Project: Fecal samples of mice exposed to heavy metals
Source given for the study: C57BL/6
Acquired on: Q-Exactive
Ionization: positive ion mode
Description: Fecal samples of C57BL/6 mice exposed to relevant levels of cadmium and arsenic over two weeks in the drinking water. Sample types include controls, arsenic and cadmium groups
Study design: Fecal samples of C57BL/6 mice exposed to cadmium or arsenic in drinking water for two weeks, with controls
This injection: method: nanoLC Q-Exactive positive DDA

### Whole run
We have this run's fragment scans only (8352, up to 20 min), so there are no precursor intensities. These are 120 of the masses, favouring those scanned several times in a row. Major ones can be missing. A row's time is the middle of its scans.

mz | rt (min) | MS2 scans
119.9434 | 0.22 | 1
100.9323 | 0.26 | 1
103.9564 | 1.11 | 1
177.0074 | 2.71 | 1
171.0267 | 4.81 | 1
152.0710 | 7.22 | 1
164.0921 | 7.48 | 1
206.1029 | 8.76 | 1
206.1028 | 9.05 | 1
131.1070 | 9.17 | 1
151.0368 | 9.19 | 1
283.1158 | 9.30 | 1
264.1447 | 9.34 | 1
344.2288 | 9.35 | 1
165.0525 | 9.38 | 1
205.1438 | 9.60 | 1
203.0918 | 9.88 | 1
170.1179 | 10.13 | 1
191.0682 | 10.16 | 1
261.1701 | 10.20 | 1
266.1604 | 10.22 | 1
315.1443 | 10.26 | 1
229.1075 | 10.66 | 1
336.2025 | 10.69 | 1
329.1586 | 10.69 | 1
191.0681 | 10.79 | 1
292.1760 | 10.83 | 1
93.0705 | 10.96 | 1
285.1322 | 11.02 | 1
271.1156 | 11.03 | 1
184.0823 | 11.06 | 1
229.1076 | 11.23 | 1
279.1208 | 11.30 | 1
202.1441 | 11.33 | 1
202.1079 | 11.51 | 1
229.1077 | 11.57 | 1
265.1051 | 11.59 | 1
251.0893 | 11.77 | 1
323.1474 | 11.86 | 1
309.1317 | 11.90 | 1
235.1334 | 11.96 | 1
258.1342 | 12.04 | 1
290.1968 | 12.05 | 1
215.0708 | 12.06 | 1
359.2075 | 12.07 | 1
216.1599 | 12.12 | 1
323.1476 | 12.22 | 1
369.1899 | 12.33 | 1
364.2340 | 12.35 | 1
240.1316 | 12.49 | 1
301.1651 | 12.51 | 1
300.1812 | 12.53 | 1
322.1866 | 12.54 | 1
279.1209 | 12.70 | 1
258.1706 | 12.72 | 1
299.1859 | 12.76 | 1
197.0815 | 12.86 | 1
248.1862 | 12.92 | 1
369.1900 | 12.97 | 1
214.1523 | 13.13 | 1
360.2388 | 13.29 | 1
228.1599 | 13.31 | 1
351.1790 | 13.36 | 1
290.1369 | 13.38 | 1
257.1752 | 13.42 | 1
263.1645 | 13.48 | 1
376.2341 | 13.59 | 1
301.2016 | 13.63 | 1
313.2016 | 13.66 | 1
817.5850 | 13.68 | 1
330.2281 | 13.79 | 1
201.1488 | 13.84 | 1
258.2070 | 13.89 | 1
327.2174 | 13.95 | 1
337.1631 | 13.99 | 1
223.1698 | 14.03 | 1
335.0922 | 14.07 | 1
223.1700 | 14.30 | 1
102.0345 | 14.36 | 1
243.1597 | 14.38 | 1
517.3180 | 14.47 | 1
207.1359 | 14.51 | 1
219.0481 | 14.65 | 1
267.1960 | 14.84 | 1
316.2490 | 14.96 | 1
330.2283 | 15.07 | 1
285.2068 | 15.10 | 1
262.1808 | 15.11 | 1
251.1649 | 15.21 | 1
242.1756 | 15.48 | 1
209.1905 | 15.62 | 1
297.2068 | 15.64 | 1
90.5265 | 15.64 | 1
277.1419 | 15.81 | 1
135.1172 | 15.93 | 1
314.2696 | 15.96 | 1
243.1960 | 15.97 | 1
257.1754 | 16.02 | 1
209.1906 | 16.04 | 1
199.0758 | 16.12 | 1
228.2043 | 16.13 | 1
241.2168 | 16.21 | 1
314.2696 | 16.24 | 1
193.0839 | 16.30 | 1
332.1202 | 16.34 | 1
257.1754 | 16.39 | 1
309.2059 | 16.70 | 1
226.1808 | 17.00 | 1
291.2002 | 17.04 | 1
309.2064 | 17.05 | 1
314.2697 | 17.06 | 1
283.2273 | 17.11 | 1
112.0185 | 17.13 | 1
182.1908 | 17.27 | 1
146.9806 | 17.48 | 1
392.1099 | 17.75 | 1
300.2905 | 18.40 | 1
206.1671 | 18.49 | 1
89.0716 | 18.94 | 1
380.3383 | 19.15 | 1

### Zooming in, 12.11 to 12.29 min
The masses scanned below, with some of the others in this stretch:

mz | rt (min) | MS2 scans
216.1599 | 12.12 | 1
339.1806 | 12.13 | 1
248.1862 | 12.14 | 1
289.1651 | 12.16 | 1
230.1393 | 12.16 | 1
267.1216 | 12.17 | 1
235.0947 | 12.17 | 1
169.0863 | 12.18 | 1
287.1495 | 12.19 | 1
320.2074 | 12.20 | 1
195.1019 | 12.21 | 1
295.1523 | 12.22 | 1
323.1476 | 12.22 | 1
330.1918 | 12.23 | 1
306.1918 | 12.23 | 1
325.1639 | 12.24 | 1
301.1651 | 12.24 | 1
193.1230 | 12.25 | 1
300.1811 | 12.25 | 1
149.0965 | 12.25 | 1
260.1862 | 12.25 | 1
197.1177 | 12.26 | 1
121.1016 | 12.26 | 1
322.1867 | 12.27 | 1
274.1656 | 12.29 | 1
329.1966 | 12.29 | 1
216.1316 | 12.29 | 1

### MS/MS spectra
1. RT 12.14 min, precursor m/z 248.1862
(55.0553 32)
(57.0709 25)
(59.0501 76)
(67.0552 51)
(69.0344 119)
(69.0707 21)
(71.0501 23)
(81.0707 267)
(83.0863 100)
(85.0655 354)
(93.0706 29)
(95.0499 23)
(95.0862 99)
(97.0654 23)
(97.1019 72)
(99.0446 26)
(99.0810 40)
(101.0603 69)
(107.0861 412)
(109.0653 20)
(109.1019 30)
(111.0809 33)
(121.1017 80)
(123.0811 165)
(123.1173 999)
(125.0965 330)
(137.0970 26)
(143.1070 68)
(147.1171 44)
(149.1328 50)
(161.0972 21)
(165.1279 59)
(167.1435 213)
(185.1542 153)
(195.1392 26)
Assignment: Ion C12H26NO4+, likely [M+NH4]+ of C12H22O4; structure open.
Assigned peaks: 59.0501 C3H7O+ (loss of C9H19NO3); 67.0552 C5H7+; 69.0344 C4H5O+; 81.0707 C6H9+; 83.0863 C6H11+ (loss of C6H15NO4); 85.0655 C5H9O+ (loss of C7H17NO3); 95.0862 C7H11+; 97.1019 C7H13+ (loss of C5H13NO4); 99.0810 C6H11O+ (loss of C6H15NO3); 101.0603 C5H9O2+ (loss of C7H17NO2); 107.0861 C8H11+; 121.1017 C9H13+; 123.1173 C9H15+; 125.0965 C8H13O+; 143.1070 C8H15O2+ (loss of C4H11NO2); 147.1171 C11H15+; 149.1328 C11H17+; 165.1279 C11H17O+; 167.1435 C11H19O+; 185.1542 C11H21O2+ (loss of CH5NO2)

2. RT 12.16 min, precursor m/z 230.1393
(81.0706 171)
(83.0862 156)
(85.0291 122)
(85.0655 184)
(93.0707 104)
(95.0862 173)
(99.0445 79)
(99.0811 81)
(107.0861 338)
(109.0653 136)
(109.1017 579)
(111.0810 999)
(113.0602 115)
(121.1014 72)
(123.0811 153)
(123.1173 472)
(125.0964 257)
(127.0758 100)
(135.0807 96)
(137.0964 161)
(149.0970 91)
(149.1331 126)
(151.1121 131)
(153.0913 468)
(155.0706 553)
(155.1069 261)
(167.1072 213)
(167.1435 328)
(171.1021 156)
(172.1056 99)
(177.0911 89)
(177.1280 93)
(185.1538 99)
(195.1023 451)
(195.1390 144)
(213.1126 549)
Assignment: The ion is C11H20NO4+. This scan alone may not settle the call.
Assigned peaks: 81.0706 C6H9+ (loss of C5H11NO4); 83.0862 C6H11+ (loss of C5H9NO4); 85.0291 C4H5O2+ (loss of C7H15NO2); 85.0655 C5H9O+ (loss of C6H11NO3); 93.0707 C7H9+ (loss of C4H11NO4); 95.0862 C7H11+ (loss of C4H9NO4); 99.0445 C5H7O2+ (loss of C6H13NO2); 99.0811 C6H11O+ (loss of C5H9NO3); 107.0861 C8H11+ (loss of C3H9NO4); 109.0653 C7H9O+ (loss of C4H11NO3); 109.1017 C8H13+ (loss of C3H7NO4); 111.0810 C7H11O+ (loss of C4H9NO3); 113.0602 C6H9O2+ (loss of C5H11NO2); 121.1014 C9H13+ (loss of C2H7NO4); 123.1173 C9H15+ (loss of C2H5NO4); 125.0964 C8H13O+ (loss of C3H7NO3); 127.0758 C7H11O2+ (loss of C4H9NO2); 135.0807 C9H11O+; 137.0964 C9H13O+ (loss of C2H7NO3); 149.0970 C10H13O+; 151.1121 C10H15O+ (loss of CH5NO3); 153.0913 C9H13O2+ (loss of C2H7NO2); 155.0706 C8H11O3+ (loss of C3H9NO); 155.1069 C9H15O2+ (loss of C2H5NO2); 167.1072 C10H15O2+ (loss of CH5NO2); 171.1021 C9H15O3+ (loss of C2H5NO); 195.1023 C11H15O3+ (loss of H2O + NH3); 213.1126 C11H17O4+ (loss of NH3)

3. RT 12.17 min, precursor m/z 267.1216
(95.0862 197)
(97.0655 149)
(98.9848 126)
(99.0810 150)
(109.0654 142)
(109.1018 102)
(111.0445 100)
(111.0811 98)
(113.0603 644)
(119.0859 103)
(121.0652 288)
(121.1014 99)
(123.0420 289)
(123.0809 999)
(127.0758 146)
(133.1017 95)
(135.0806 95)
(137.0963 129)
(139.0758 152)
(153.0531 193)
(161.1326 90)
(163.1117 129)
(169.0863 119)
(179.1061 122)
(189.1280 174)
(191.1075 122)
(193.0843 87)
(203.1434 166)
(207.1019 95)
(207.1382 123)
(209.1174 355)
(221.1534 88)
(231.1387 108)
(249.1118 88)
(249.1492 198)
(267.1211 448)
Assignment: The ion is C12H20NaO5+. Another ion of the same compound would help confirm this.
Assigned peaks: 95.0862 C7H11+ (loss of C5H9NaO5); 97.0655 C6H9O+ (loss of C6H11NaO4); 99.0810 C6H11O+ (loss of C6H9NaO4); 109.0654 C7H9O+ (loss of C5H11NaO4); 109.1018 C8H13+ (loss of C4H7NaO5); 111.0445 C6H7O2+ (loss of C6H13NaO3); 111.0811 C7H11O+ (loss of C5H9NaO4); 113.0603 C6H9O2+ (loss of C6H11NaO3); 119.0859 C9H11+; 121.0652 C8H9O+; 121.1014 C9H13+ (loss of C3H7NaO5); 123.0420 C5H8NaO2+ (loss of C7H12O3); 127.0758 C7H11O2+ (loss of C5H9NaO3); 133.1017 C10H13+; 135.0806 C9H11O+; 137.0963 C9H13O+ (loss of C3H7NaO4); 139.0758 C8H11O2+ (loss of C4H9NaO3); 153.0531 C6H10NaO3+ (loss of C6H10O2); 169.0863 C9H13O3+ (loss of C3H7NaO2); 179.1061 C9H16NaO2+ (loss of C3H4O3); 191.1075 C12H15O2+; 193.0843 C9H14NaO3+ (loss of C3H6O2); 207.1019 C12H15O3+; 209.1174 C12H17O3+; 249.1118 C12H18NaO4+ (loss of H2O); 267.1211 C12H20NaO5+ precursor

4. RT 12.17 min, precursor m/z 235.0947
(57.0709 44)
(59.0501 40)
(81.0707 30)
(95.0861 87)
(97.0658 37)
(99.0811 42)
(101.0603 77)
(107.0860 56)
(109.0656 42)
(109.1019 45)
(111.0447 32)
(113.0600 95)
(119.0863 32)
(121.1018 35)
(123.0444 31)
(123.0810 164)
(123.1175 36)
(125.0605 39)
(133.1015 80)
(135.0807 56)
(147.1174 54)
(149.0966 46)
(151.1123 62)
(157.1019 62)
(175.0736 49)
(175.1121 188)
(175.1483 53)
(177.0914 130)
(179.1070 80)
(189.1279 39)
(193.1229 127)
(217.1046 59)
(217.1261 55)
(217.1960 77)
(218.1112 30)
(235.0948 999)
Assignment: The ion is C11H16NaO4+. Another ion of the same compound would help confirm this.
Assigned peaks: 57.0709 C4H9+ (loss of C7H7NaO4); 59.0501 C3H7O+ (loss of C8H9NaO3); 81.0707 C6H9+ (loss of C5H7NaO4); 95.0861 C7H11+ (loss of C4H5NaO4); 97.0658 C6H9O+ (loss of C5H7NaO3); 99.0811 C6H11O+ (loss of C5H5NaO3); 101.0603 C5H9O2+ (loss of C6H7NaO2); 107.0860 C8H11+ (loss of C3H5NaO4); 109.0656 C7H9O+ (loss of C4H7NaO3); 109.1019 C8H13+ (loss of C3H3NaO4); 111.0447 C6H7O2+ (loss of C5H9NaO2); 113.0600 C6H9O2+ (loss of C5H7NaO2); 119.0863 C9H11+ (loss of C2H5NaO4); 121.1018 C9H13+ (loss of C2H3NaO4); 123.0444 C7H7O2+ (loss of C4H9NaO2); 123.1175 C9H15+ (loss of C2HNaO4); 125.0605 C7H9O2+ (loss of C4H7NaO2); 133.1015 C10H13+ (loss of CH3NaO4); 135.0807 C9H11O+ (loss of C2H5NaO3); 149.0966 C10H13O+ (loss of CH3NaO3); 151.1123 C10H15O+ (loss of CHNaO3); 175.0736 C9H12NaO2+ (loss of C2H4O2); 177.0914 C11H13O2+; 235.0948 C11H16NaO4+ precursor

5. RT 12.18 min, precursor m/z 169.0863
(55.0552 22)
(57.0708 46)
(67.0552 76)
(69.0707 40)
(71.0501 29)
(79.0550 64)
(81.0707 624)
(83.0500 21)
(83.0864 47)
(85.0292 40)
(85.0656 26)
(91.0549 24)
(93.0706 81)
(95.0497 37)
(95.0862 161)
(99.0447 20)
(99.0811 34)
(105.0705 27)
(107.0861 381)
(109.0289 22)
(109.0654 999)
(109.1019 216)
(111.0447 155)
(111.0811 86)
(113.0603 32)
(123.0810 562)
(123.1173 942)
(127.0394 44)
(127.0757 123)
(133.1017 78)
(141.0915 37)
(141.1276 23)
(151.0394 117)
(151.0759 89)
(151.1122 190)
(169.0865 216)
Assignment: Ion C9H13O3+, likely [M+H]+ of C9H12O3; structure open.
Assigned peaks: 57.0708 C4H9+ (loss of C5H4O3); 67.0552 C5H7+ (loss of C4H6O3); 79.0550 C6H7+ (loss of C3H6O3); 81.0707 C6H9+ (loss of C3H4O3); 83.0864 C6H11+ (loss of C3H2O3); 85.0292 C4H5O2+ (loss of C5H8O); 93.0706 C7H9+ (loss of C2H4O3); 95.0862 C7H11+ (loss of C2H2O3); 107.0861 C8H11+ (loss of CH2O3); 109.0654 C7H9O+ (loss of C2H4O2); 111.0447 C6H7O2+ (loss of C3H6O); 111.0811 C7H11O+ (loss of C2H2O2); 127.0394 C6H7O3+ (loss of C3H6); 127.0757 C7H11O2+ (loss of C2H2O); 151.0759 C9H11O2+ (loss of H2O); 169.0865 C9H13O3+ precursor

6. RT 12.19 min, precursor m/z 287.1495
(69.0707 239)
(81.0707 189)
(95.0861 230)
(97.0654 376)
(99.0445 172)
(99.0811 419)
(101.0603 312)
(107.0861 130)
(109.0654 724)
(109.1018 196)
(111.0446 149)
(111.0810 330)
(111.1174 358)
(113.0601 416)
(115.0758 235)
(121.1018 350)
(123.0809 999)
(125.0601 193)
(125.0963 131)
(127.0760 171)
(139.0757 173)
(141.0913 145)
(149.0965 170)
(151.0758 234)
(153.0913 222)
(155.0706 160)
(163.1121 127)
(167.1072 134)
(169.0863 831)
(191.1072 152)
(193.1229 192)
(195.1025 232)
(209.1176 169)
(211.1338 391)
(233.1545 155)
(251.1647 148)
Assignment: Ion C14H23O6+, likely [M+H]+ of C14H22O6; structure open.
Assigned peaks: 69.0707 C5H9+; 81.0707 C6H9+; 95.0861 C7H11+ (loss of C7H12O6); 97.0654 C6H9O+ (loss of C8H14O5); 99.0445 C5H7O2+ (loss of C9H16O4); 99.0811 C6H11O+ (loss of C8H12O5); 101.0603 C5H9O2+ (loss of C9H14O4); 107.0861 C8H11+ (loss of C6H12O6); 109.0654 C7H9O+ (loss of C7H14O5); 109.1018 C8H13+ (loss of C6H10O6); 111.0446 C6H7O2+ (loss of C8H16O4); 111.0810 C7H11O+ (loss of C7H12O5); 111.1174 C8H15+ (loss of C6H8O6); 113.0601 C6H9O2+ (loss of C8H14O4); 115.0758 C6H11O2+ (loss of C8H12O4); 121.1018 C9H13+ (loss of C5H10O6); 125.0601 C7H9O2+ (loss of C7H14O4); 125.0963 C8H13O+ (loss of C6H10O5); 127.0760 C7H11O2+ (loss of C7H12O4); 139.0757 C8H11O2+ (loss of C6H12O4); 141.0913 C8H13O2+ (loss of C6H10O4); 149.0965 C10H13O+ (loss of C4H10O5); 151.0758 C9H11O2+ (loss of C5H12O4); 153.0913 C9H13O2+ (loss of C5H10O4); 155.0706 C8H11O3+ (loss of C6H12O3); 163.1121 C11H15O+ (loss of C3H8O5); 167.1072 C10H15O2+ (loss of C4H8O4); 169.0863 C9H13O3+ (loss of C5H10O3); 191.1072 C12H15O2+; 193.1229 C12H17O2+ (loss of C2H6O4); 195.1025 C11H15O3+ (loss of C3H8O3); 209.1176 C12H17O3+ (loss of C2H6O3); 211.1338 C12H19O3+ (loss of C2H4O3)

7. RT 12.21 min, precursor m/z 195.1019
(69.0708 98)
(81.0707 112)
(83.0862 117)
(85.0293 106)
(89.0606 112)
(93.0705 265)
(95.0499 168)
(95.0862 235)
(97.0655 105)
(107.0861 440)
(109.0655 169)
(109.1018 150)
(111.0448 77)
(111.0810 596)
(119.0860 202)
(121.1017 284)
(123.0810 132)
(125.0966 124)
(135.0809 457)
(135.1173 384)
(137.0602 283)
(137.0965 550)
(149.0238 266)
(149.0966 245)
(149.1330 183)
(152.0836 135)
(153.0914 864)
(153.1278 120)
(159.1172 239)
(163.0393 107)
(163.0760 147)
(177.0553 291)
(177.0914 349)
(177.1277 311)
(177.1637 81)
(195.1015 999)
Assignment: The ion is C11H15O3+.
Assigned peaks: 69.0708 C5H9+ (loss of C6H6O3); 81.0707 C6H9+ (loss of C5H6O3); 83.0862 C6H11+ (loss of C5H4O3); 85.0293 C4H5O2+ (loss of C7H10O); 93.0705 C7H9+ (loss of C4H6O3); 95.0499 C6H7O+ (loss of C5H8O2); 95.0862 C7H11+ (loss of C4H4O3); 97.0655 C6H9O+ (loss of C5H6O2); 107.0861 C8H11+ (loss of C3H4O3); 109.0655 C7H9O+ (loss of C4H6O2); 109.1018 C8H13+ (loss of C3H2O3); 111.0448 C6H7O2+ (loss of C5H8O); 111.0810 C7H11O+ (loss of C4H4O2); 119.0860 C9H11+ (loss of C2H4O3); 121.1017 C9H13+ (loss of C2H2O3); 125.0966 C8H13O+ (loss of C3H2O2); 135.0809 C9H11O+ (loss of C2H4O2); 137.0602 C8H9O2+ (loss of C3H6O); 137.0965 C9H13O+ (loss of C2H2O2); 149.0966 C10H13O+ (loss of CH2O2); 152.0836 C9H12O2+•; 153.0914 C9H13O2+ (loss of C2H2O); 163.0760 C10H11O2+ (loss of CH4O); 177.0914 C11H13O2+ (loss of H2O); 195.1015 C11H15O3+ precursor

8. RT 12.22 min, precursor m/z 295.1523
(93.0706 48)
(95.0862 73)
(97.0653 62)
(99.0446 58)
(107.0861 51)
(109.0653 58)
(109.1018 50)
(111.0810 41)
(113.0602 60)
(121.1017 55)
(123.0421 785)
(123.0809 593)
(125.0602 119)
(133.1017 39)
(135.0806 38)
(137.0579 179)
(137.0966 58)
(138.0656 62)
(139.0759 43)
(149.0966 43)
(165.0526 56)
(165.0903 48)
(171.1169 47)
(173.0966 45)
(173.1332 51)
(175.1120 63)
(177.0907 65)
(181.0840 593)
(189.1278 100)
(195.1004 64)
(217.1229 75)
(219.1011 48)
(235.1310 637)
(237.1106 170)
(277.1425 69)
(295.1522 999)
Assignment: The ion is C14H24NaO5+. Another ion of the same compound would help confirm this.
Assigned peaks: 93.0706 C7H9+; 95.0862 C7H11+; 97.0653 C6H9O+ (loss of C8H15NaO4); 99.0446 C5H7O2+ (loss of C9H17NaO3); 107.0861 C8H11+ (loss of C6H13NaO5); 109.0653 C7H9O+ (loss of C7H15NaO4); 109.1018 C8H13+ (loss of C6H11NaO5); 111.0810 C7H11O+ (loss of C7H13NaO4); 113.0602 C6H9O2+ (loss of C8H15NaO3); 121.1017 C9H13+ (loss of C5H11NaO5); 123.0421 C5H8NaO2+ (loss of C9H16O3); 125.0602 C7H9O2+ (loss of C7H15NaO3); 133.1017 C10H13+; 135.0806 C9H11O+; 137.0579 C6H10NaO2+ (loss of C8H14O3); 137.0966 C9H13O+ (loss of C5H11NaO4); 139.0759 C8H11O2+ (loss of C6H13NaO3); 149.0966 C10H13O+; 165.0526 C7H10NaO3+ (loss of C7H14O2); 165.0903 C8H14NaO2+ (loss of C6H10O3); 173.0966 C12H13O+; 173.1332 C13H17+; 175.1120 C12H15O+; 177.0907 C9H14NaO2+ (loss of C5H10O3); 181.0840 C8H14NaO3+ (loss of C6H10O2); 189.1278 C13H17O+; 195.1004 C9H16NaO3+ (loss of C5H8O2); 217.1229 C14H17O2+; 219.1011 C11H16NaO3+ (loss of C3H8O2); 235.1310 C12H20NaO3+ (loss of C2H4O2); 237.1106 C11H18NaO4+ (loss of C3H6O); 277.1425 C14H22NaO4+ (loss of H2O); 295.1522 C14H24NaO5+ precursor

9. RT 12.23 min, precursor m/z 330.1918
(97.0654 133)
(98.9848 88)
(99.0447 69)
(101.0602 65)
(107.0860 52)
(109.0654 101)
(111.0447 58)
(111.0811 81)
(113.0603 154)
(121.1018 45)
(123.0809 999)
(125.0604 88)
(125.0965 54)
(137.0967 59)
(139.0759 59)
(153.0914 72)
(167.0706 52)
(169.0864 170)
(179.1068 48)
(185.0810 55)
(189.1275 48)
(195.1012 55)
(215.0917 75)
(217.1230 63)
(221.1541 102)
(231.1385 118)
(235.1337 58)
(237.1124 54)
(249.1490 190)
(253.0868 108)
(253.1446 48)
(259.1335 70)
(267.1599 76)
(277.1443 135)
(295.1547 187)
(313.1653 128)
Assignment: Ion C16H28NO6+, likely [M+NH4]+ of C16H24O6; structure open.
Assigned peaks: 97.0654 C6H9O+; 99.0447 C5H7O2+; 101.0602 C5H9O2+; 107.0860 C8H11+; 109.0654 C7H9O+; 111.0447 C6H7O2+; 111.0811 C7H11O+; 113.0603 C6H9O2+; 121.1018 C9H13+; 125.0604 C7H9O2+; 125.0965 C8H13O+; 137.0967 C9H13O+ (loss of C7H15NO5); 139.0759 C8H11O2+ (loss of C8H17NO4); 153.0914 C9H13O2+ (loss of C7H15NO4); 167.0706 C9H11O3+ (loss of C7H17NO3); 169.0864 C9H13O3+ (loss of C7H15NO3); 185.0810 C9H13O4+ (loss of C7H15NO2); 215.0917 C10H15O5+ (loss of C6H13NO); 217.1230 C14H17O2+; 221.1541 C14H21O2+ (loss of C2H7NO4); 231.1385 C15H19O2+; 235.1337 C14H19O3+; 237.1124 C13H17O4+; 249.1490 C15H21O3+; 253.1446 C14H21O4+ (loss of C2H7NO2); 259.1335 C16H19O3+; 267.1599 C15H23O4+ (loss of CH5NO2); 277.1443 C16H21O4+ (loss of 2 H2O + NH3); 295.1547 C16H23O5+ (loss of H2O + NH3); 313.1653 C16H25O6+ (loss of NH3)

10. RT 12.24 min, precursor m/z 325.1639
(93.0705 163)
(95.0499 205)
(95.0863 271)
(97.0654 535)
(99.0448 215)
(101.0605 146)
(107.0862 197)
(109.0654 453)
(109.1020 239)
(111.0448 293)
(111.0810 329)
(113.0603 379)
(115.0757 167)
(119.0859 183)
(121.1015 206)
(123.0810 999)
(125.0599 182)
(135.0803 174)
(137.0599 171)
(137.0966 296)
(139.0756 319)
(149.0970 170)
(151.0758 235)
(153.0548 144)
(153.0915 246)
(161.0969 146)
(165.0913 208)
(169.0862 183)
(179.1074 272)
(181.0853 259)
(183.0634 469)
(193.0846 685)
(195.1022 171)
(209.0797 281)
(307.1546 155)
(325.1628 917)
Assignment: Ion formula probably C15H26NaO6+.
Assigned peaks: 93.0705 C7H9+; 95.0499 C6H7O+; 95.0863 C7H11+; 97.0654 C6H9O+; 99.0448 C5H7O2+; 101.0605 C5H9O2+; 107.0862 C8H11+; 109.0654 C7H9O+; 109.1020 C8H13+; 111.0448 C6H7O2+; 111.0810 C7H11O+; 113.0603 C6H9O2+; 115.0757 C6H11O2+; 119.0859 C9H11+; 121.1015 C9H13+; 125.0599 C7H9O2+; 137.0599 C8H9O2+; 137.0966 C9H13O+ (loss of C6H13NaO5); 139.0756 C8H11O2+ (loss of C7H15NaO4); 149.0970 C10H13O+; 151.0758 C9H11O2+; 153.0548 C8H9O3+; 153.0915 C9H13O2+ (loss of C6H13NaO4); 161.0969 C11H13O+; 165.0913 C10H13O2+; 169.0862 C9H13O3+ (loss of C6H13NaO3); 179.1074 C11H15O2+; 181.0853 C8H14NaO3+ (loss of C7H12O3); 183.0634 C7H12NaO4+ (loss of C8H14O2); 193.0846 C9H14NaO3+ (loss of C6H12O3); 195.1022 C11H15O3+; 209.0797 C9H14NaO4+ (loss of C6H12O2); 307.1546 C15H24NaO5+ (loss of H2O); 325.1628 C15H26NaO6+ precursor

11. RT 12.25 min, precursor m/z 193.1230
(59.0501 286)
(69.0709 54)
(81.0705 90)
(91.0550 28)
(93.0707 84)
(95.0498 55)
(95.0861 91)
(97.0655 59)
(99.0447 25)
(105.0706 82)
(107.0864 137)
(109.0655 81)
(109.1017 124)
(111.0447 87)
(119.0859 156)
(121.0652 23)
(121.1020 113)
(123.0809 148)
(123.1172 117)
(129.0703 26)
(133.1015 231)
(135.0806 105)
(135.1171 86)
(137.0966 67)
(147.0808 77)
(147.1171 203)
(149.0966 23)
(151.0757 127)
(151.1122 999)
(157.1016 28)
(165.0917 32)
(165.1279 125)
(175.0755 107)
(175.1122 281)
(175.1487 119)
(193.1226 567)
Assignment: The ion is C12H17O2+.
Assigned peaks: 59.0501 C3H7O+ (loss of C9H10O); 69.0709 C5H9+ (loss of C7H8O2); 81.0705 C6H9+ (loss of C6H8O2); 93.0707 C7H9+ (loss of C5H8O2); 95.0498 C6H7O+ (loss of C6H10O); 95.0861 C7H11+ (loss of C5H6O2); 97.0655 C6H9O+ (loss of C6H8O); 105.0706 C8H9+ (loss of C4H8O2); 107.0864 C8H11+ (loss of C4H6O2); 109.0655 C7H9O+ (loss of C5H8O); 109.1017 C8H13+ (loss of C4H4O2); 111.0447 C6H7O2+ (loss of C6H10); 119.0859 C9H11+ (loss of C3H6O2); 121.1020 C9H13+ (loss of C3H4O2); 123.1172 C9H15+ (loss of C3H2O2); 133.1015 C10H13+ (loss of C2H4O2); 135.0806 C9H11O+ (loss of C3H6O); 135.1171 C10H15+ (loss of C2H2O2); 137.0966 C9H13O+ (loss of C3H4O); 147.0808 C10H11O+ (loss of C2H6O); 147.1171 C11H15+ (loss of CH2O2); 151.0757 C9H11O2+ (loss of C3H6); 151.1122 C10H15O+ (loss of C2H2O); 165.1279 C11H17O+ (loss of CO); 175.1122 C12H15O+ (loss of H2O); 193.1226 C12H17O2+ precursor

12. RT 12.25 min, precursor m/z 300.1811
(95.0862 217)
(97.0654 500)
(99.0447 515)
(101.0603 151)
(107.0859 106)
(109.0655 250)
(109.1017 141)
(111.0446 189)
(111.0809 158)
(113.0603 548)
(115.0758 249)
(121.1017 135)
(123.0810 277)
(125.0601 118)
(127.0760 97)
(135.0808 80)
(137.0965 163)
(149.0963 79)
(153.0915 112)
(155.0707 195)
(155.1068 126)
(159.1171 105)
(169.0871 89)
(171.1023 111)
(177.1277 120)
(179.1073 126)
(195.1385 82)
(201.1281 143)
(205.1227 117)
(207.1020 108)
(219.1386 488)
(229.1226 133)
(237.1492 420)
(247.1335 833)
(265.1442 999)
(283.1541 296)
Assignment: The ion is C15H26NO5+.
Assigned peaks: 95.0862 C7H11+; 97.0654 C6H9O+; 99.0447 C5H7O2+; 101.0603 C5H9O2+ (loss of C10H17NO3); 107.0859 C8H11+ (loss of C7H15NO5); 109.0655 C7H9O+ (loss of C8H17NO4); 109.1017 C8H13+ (loss of C7H13NO5); 111.0446 C6H7O2+ (loss of C9H19NO3); 111.0809 C7H11O+ (loss of C8H15NO4); 113.0603 C6H9O2+ (loss of C9H17NO3); 115.0758 C6H11O2+ (loss of C9H15NO3); 121.1017 C9H13+ (loss of C6H13NO5); 125.0601 C7H9O2+ (loss of C8H17NO3); 127.0760 C7H11O2+ (loss of C8H15NO3); 135.0808 C9H11O+ (loss of C6H15NO4); 137.0965 C9H13O+ (loss of C6H13NO4); 149.0963 C10H13O+ (loss of C5H13NO4); 153.0915 C9H13O2+ (loss of C6H13NO3); 155.0707 C8H11O3+ (loss of C7H15NO2); 155.1068 C9H15O2+ (loss of C6H11NO3); 159.1171 C12H15+; 169.0871 C9H13O3+ (loss of C6H13NO2); 171.1023 C9H15O3+ (loss of C6H11NO2); 177.1277 C12H17O+ (loss of C3H9NO4); 179.1073 C11H15O2+ (loss of C4H11NO3); 195.1385 C12H19O2+ (loss of C3H7NO3); 201.1281 C14H17O+; 205.1227 C13H17O2+; 207.1020 C12H15O3+; 219.1386 C14H19O2+; 229.1226 C15H17O2+; 237.1492 C14H21O3+ (loss of CH5NO2); 247.1335 C15H19O3+ (loss of 2 H2O + NH3); 265.1442 C15H21O4+ (loss of H2O + NH3)

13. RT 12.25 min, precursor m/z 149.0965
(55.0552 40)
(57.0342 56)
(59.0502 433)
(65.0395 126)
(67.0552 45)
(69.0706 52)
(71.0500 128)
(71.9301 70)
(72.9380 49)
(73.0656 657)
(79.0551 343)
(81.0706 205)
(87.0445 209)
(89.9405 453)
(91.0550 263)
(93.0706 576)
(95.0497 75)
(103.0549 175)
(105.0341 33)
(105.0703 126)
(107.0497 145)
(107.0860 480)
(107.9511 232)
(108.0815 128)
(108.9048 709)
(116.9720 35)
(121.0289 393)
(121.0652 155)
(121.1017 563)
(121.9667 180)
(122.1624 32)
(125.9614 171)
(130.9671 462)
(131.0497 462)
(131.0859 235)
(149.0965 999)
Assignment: The ion is C10H13O+.
Assigned peaks: 55.0552 C4H7+ (loss of C6H6O); 57.0342 C3H5O+ (loss of C7H8); 59.0502 C3H7O+ (loss of C7H6); 65.0395 C5H5+ (loss of C5H8O); 67.0552 C5H7+ (loss of C5H6O); 69.0706 C5H9+ (loss of C5H4O); 71.0500 C4H7O+ (loss of C6H6); 73.0656 C4H9O+ (loss of C6H4); 79.0551 C6H7+ (loss of C4H6O); 81.0706 C6H9+ (loss of C4H4O); 91.0550 C7H7+ (loss of C3H6O); 93.0706 C7H9+ (loss of C3H4O); 95.0497 C6H7O+ (loss of C4H6); 103.0549 C8H7+ (loss of C2H6O); 105.0341 C7H5O+ (loss of C3H8); 105.0703 C8H9+ (loss of C2H4O); 107.0497 C7H7O+ (loss of C3H6); 107.0860 C8H11+ (loss of C2H2O); 121.0652 C8H9O+ (loss of C2H4); 121.1017 C9H13+ (loss of CO); 131.0859 C10H11+ (loss of H2O); 149.0965 C10H13O+ precursor

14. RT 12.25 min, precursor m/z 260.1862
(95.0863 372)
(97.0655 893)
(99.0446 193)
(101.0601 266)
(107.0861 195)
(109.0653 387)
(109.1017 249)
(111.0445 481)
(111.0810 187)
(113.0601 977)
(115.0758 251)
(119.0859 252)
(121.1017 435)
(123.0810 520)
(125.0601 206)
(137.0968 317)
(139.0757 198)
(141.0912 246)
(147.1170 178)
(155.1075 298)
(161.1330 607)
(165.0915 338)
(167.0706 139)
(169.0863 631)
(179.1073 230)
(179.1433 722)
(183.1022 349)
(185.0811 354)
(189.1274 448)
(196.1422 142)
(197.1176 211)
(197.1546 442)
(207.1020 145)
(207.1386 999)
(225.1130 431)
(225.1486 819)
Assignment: Ion C13H26NO4+, likely [M+NH4]+ of C13H22O4; structure open.
Assigned peaks: 95.0863 C7H11+ (loss of C6H15NO4); 97.0655 C6H9O+ (loss of C7H17NO3); 99.0446 C5H7O2+ (loss of C8H19NO2); 101.0601 C5H9O2+ (loss of C8H17NO2); 107.0861 C8H11+; 109.0653 C7H9O+; 109.1017 C8H13+ (loss of C5H13NO4); 111.0445 C6H7O2+; 111.0810 C7H11O+ (loss of C6H15NO3); 113.0601 C6H9O2+ (loss of C7H17NO2); 115.0758 C6H11O2+ (loss of C7H15NO2); 119.0859 C9H11+; 121.1017 C9H13+; 125.0601 C7H9O2+; 137.0968 C9H13O+; 139.0757 C8H11O2+; 141.0912 C8H13O2+ (loss of C5H13NO2); 147.1170 C11H15+; 155.1075 C9H15O2+ (loss of C4H11NO2); 161.1330 C12H17+; 165.0915 C10H13O2+; 179.1073 C11H15O2+; 179.1433 C12H19O+; 183.1022 C10H15O3+; 197.1176 C11H17O3+; 197.1546 C12H21O2+ (loss of CH5NO2); 207.1386 C13H19O2+ (loss of 2 H2O + NH3)

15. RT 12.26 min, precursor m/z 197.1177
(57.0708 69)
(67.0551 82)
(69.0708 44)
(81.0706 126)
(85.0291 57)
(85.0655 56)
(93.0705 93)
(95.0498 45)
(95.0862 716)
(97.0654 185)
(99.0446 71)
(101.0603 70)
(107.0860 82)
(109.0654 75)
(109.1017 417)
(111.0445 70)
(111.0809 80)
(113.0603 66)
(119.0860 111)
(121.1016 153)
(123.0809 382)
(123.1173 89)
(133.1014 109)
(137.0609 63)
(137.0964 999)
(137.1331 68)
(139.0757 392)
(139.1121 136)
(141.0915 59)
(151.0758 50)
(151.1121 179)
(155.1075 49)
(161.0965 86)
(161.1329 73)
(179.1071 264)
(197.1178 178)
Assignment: The ion is C11H17O3+.
Assigned peaks: 57.0708 C4H9+ (loss of C7H8O3); 67.0551 C5H7+ (loss of C6H10O3); 69.0708 C5H9+ (loss of C6H8O3); 81.0706 C6H9+ (loss of C5H8O3); 85.0291 C4H5O2+ (loss of C7H12O); 85.0655 C5H9O+ (loss of C6H8O2); 93.0705 C7H9+ (loss of C4H8O3); 95.0498 C6H7O+ (loss of C5H10O2); 95.0862 C7H11+ (loss of C4H6O3); 97.0654 C6H9O+ (loss of C5H8O2); 99.0446 C5H7O2+ (loss of C6H10O); 101.0603 C5H9O2+ (loss of C6H8O); 107.0860 C8H11+ (loss of C3H6O3); 109.0654 C7H9O+ (loss of C4H8O2); 109.1017 C8H13+ (loss of C3H4O3); 111.0445 C6H7O2+ (loss of C5H10O); 111.0809 C7H11O+ (loss of C4H6O2); 113.0603 C6H9O2+ (loss of C5H8O); 119.0860 C9H11+ (loss of C2H6O3); 121.1016 C9H13+ (loss of C2H4O3); 123.1173 C9H15+ (loss of C2H2O3); 133.1014 C10H13+ (loss of CH2O2 + H2O); 137.0609 C8H9O2+ (loss of C3H8O); 137.0964 C9H13O+ (loss of C2H4O2); 139.0757 C8H11O2+ (loss of C3H6O); 139.1121 C9H15O+ (loss of C2H2O2); 141.0915 C8H13O2+ (loss of C3H4O); 151.0758 C9H11O2+ (loss of C2H6O); 151.1121 C10H15O+ (loss of CH2O2); 155.1075 C9H15O2+ (loss of C2H2O); 161.0965 C11H13O+ (loss of 2 H2O); 179.1071 C11H15O2+ (loss of H2O); 197.1178 C11H17O3+ precursor

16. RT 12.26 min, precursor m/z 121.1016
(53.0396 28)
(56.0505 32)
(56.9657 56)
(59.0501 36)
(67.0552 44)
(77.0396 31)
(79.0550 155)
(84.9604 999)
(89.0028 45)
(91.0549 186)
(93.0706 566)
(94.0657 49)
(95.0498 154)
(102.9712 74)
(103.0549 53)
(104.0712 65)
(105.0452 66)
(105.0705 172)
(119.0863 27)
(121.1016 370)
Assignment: The ion is C9H13+. This scan alone may not settle the call.

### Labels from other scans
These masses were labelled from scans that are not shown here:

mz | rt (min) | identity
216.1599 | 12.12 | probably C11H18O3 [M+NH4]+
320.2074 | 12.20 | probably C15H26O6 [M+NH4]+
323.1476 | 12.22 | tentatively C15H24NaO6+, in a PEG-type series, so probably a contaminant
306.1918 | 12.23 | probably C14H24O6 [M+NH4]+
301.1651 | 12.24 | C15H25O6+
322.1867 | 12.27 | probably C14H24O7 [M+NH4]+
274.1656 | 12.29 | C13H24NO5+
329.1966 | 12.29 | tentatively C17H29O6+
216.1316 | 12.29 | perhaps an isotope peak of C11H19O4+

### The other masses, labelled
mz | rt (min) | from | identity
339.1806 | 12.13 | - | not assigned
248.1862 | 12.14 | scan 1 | probably C12H22O4 [M+NH4]+
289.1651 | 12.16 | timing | probably [M+H]+ of the molecule that gives 306.1918 (C14H24O6)
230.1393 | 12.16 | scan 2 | probably C11H20NO4+
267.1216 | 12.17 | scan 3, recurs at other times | probably C12H20NaO5+ (perhaps background, or a peak's tail)
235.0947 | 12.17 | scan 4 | probably C11H16NaO4+, in a PEG-type series, so probably a contaminant
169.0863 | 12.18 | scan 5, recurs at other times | probably C9H12O3 [M+H]+ (perhaps background, or a peak's tail)
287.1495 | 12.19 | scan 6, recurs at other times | probably C14H22O6 [M+H]+ (perhaps background, or a peak's tail)
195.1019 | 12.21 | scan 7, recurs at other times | C11H15O3+ (perhaps background, or a peak's tail)
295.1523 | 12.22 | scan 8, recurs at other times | probably C14H24NaO5+ (perhaps background, or a peak's tail)
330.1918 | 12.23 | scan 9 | probably C16H24O6 [M+NH4]+
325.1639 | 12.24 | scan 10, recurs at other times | tentatively C15H26NaO6+ (perhaps background, or a peak's tail)
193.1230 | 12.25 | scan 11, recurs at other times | C12H17O2+ (perhaps background, or a peak's tail)
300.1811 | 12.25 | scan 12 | C15H26NO5+
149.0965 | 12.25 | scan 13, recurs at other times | C10H13O+ (perhaps background, or a peak's tail)
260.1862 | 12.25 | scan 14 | probably C13H22O4 [M+NH4]+
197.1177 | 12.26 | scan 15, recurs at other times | C11H17O3+ (perhaps background, or a peak's tail)
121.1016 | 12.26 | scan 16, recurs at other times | probably C9H13+ (perhaps background, or a peak's tail)

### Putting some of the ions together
- At 12.23 min, 2 masses probably come from one molecule, C14H24O6: 306.1918 [M+NH4]+ and 289.1651 [M+H]+.